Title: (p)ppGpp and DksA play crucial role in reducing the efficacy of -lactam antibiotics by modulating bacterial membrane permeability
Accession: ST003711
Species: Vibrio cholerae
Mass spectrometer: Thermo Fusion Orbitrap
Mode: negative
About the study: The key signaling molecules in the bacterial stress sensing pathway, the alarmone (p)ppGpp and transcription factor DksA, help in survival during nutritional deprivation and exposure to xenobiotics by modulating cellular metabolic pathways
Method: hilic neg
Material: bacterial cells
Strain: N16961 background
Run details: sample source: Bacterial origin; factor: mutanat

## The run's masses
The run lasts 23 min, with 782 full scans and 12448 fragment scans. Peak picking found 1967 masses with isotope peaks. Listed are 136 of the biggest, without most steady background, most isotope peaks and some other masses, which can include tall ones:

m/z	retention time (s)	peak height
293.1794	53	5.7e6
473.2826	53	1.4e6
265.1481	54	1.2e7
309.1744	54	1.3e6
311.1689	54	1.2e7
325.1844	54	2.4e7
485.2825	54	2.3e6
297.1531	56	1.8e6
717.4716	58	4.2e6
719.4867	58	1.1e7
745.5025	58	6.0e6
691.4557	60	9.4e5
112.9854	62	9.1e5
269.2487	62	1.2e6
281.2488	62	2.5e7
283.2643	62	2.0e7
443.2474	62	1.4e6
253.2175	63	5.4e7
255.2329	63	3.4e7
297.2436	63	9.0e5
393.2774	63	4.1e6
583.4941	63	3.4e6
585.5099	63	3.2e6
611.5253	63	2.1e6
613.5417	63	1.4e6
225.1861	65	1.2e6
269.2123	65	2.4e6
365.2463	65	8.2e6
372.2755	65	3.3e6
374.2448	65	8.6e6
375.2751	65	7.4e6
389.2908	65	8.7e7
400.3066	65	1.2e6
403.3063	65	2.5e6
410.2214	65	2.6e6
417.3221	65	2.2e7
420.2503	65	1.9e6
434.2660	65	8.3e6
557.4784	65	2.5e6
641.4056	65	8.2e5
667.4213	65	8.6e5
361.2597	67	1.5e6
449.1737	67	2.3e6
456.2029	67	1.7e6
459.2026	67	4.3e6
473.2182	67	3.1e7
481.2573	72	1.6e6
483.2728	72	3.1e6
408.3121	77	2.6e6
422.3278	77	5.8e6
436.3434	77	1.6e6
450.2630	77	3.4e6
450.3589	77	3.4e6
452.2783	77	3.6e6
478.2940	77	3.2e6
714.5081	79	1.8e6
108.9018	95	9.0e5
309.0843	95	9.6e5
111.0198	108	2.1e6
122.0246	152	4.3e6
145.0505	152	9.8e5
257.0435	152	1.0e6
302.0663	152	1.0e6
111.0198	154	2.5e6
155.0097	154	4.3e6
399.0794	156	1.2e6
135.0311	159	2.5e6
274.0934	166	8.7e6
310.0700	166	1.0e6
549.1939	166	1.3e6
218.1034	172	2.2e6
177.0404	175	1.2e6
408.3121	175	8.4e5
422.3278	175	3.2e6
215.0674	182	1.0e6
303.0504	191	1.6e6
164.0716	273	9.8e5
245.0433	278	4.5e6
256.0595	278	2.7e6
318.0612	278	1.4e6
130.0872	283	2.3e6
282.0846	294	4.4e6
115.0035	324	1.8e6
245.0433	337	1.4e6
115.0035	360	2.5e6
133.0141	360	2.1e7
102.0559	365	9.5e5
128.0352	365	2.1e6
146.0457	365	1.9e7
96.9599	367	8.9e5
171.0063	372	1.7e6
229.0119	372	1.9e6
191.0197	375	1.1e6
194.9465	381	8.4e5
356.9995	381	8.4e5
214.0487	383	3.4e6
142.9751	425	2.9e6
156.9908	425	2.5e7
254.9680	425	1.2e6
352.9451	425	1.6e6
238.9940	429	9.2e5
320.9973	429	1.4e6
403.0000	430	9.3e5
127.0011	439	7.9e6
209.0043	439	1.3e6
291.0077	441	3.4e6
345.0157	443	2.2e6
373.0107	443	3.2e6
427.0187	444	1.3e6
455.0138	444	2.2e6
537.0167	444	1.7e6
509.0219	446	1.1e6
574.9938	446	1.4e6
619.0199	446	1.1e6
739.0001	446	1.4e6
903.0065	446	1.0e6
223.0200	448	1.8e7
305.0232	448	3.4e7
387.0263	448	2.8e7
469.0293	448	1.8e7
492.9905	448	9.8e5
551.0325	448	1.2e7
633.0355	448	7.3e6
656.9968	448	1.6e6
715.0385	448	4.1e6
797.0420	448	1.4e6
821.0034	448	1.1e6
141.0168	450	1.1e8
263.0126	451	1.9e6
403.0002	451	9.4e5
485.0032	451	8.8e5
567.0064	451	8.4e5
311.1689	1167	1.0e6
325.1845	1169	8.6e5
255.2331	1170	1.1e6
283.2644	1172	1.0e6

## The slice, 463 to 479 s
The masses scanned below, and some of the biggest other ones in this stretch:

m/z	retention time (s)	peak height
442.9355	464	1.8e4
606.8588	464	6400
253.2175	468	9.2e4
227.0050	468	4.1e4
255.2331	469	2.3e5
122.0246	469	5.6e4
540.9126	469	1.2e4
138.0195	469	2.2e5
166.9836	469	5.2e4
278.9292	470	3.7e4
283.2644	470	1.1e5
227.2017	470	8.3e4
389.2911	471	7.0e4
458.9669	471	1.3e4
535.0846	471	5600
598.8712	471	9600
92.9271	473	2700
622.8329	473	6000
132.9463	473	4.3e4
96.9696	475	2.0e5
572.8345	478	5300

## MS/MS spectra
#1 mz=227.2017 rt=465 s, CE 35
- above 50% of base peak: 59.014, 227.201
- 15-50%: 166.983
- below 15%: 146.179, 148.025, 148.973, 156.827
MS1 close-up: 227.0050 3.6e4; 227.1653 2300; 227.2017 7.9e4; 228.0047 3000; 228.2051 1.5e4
C14H27O2-; most likely C14H28O2 as [M-H]-. No structure assigned. Likely class: Fatty Acyls.
Structure candidates for C14H28O2 [M-H]-, most likely first: Dodecyl acetate, CCCCCCCCCCCCOC(C)=O, p=0.11; Myristic acid, CCCCCCCCCCCCCC(=O)O, p=0.10; not listed, p=0.79
Peak assignments: 227.201 precursor; 59.014 C2H3O2-

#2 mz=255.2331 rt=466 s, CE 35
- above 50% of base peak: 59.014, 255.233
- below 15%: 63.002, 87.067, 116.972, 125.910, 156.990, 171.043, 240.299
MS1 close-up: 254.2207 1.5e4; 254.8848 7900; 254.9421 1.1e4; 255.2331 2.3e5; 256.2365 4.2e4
C16H31O2-; most likely C16H32O2 as [M-H]-. No structure assigned. A better scan would help confirm this.
Peak assignments: 255.233 precursor; 59.014 C2H3O2-

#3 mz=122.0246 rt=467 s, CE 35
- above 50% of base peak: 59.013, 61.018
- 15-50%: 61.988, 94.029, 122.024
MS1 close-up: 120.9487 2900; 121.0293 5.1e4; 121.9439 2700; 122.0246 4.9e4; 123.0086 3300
Composition C6H4NO2-; not identified further. A better scan would help confirm this.

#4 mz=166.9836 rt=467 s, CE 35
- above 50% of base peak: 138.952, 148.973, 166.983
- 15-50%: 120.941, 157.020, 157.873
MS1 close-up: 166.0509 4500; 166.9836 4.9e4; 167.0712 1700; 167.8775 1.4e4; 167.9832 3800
Likely inorganic or metal-containing ion.

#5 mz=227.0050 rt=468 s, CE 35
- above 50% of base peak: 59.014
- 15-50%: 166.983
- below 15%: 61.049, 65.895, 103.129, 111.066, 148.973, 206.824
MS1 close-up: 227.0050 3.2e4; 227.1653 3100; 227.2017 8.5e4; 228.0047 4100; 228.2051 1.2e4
Formula candidates: C6H11O5S2-, score 0.14. The spectrum may be mixed.

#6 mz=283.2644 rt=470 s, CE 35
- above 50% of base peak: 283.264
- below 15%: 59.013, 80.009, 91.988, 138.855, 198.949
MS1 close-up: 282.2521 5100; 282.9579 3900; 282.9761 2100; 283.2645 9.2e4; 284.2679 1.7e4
Composition C18H35O2-; not identified further.

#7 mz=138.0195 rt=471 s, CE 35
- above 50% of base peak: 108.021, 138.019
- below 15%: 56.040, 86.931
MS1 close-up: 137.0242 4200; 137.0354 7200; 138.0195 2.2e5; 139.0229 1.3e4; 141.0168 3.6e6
C6H4NO3-; most likely C6H5NO3 as [M-H]-. No structure assigned.

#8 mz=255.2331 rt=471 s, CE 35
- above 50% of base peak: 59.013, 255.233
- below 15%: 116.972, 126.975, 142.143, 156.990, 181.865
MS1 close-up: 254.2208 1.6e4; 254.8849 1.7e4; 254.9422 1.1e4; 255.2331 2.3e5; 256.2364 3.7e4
C16H31O2-; most likely C16H32O2 as [M-H]-. No structure assigned.
Structure candidates for C16H32O2 [M-H]-, most likely first: Palmitic acid, CCCCCCCCCCCCCCCC(=O)O, p=0.35; Tetradecyl acetate, CCCCCCCCCCCCCCOC(C)=O, p=0.11; not listed, p=0.54
Peak assignments: 255.233 precursor; 59.013 C2H3O2-

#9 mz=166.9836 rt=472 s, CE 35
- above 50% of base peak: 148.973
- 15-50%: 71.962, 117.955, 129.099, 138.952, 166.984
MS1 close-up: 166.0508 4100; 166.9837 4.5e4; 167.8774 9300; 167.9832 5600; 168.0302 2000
Likely inorganic or metal-containing ion.

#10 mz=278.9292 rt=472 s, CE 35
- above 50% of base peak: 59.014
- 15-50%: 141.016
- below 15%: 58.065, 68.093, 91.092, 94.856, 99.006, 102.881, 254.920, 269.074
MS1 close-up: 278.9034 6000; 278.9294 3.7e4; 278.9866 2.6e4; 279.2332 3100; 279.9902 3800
Likely salt cluster ion: C4H6O8ClNaK-. The spectrum may be mixed.

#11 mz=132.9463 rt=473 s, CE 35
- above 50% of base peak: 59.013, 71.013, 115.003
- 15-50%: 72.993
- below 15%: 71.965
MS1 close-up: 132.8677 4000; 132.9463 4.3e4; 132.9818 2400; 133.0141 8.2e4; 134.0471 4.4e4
Unassigned. The spectrum may be mixed.

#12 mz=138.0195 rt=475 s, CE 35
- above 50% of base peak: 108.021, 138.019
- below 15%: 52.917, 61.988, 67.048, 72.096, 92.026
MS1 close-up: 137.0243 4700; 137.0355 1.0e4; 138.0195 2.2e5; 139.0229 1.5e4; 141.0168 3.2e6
Composition C6H4NO3-; not identified further.

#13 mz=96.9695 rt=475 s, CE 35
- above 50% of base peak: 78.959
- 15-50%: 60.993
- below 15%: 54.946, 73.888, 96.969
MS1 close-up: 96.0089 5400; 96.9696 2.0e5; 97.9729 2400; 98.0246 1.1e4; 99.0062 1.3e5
Likely inorganic or metal-containing ion.

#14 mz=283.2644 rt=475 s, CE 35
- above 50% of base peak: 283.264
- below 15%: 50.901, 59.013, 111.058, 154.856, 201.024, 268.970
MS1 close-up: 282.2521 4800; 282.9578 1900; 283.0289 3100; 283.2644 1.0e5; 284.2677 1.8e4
Composition C18H35O2-; not identified further.

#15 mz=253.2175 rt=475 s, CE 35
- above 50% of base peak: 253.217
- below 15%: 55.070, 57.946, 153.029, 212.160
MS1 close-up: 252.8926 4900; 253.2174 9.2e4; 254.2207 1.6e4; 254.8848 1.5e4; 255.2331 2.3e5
Best ion formula, uncertain: C16H29O2-.

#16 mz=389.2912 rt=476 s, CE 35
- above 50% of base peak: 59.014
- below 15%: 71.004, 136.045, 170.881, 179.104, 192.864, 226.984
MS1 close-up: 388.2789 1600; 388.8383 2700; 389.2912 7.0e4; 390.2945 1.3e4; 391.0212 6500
Best ion formula, uncertain: C21H41O6-.
Peak assignments: 59.014 C2H3O2-

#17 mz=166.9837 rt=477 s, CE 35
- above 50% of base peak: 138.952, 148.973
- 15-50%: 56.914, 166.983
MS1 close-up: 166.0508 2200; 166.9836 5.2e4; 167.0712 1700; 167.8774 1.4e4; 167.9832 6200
Likely inorganic or metal-containing ion. A better scan would help confirm this.

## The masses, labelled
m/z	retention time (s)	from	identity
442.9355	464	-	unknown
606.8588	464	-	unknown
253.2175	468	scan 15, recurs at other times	tentatively C16H29O2- (perhaps background, or a peak's tail)
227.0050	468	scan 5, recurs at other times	unknown (perhaps background, or a peak's tail)
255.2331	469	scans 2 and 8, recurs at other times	probably C16H32O2 [M-H]- (perhaps background, or a peak's tail)
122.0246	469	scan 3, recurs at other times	probably C6H4NO2- (perhaps background, or a peak's tail)
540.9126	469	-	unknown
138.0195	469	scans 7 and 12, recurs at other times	probably C6H5NO3 [M-H]- (perhaps background, or a peak's tail)
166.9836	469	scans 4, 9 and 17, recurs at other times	probably an inorganic or metal-containing ion (perhaps background, or a peak's tail)
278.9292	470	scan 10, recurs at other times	probably a salt cluster ion (perhaps background, or a peak's tail)
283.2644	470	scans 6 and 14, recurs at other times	probably C18H35O2- (perhaps background, or a peak's tail)
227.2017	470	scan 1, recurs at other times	probably C14H28O2 [M-H]- (perhaps background, or a peak's tail)
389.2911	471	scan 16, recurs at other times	tentatively C21H41O6- (perhaps background, or a peak's tail)
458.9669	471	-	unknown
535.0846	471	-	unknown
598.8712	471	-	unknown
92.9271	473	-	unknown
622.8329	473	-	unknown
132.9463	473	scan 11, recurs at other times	unknown (perhaps background, or a peak's tail)
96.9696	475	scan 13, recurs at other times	probably an inorganic or metal-containing ion (perhaps background, or a peak's tail)
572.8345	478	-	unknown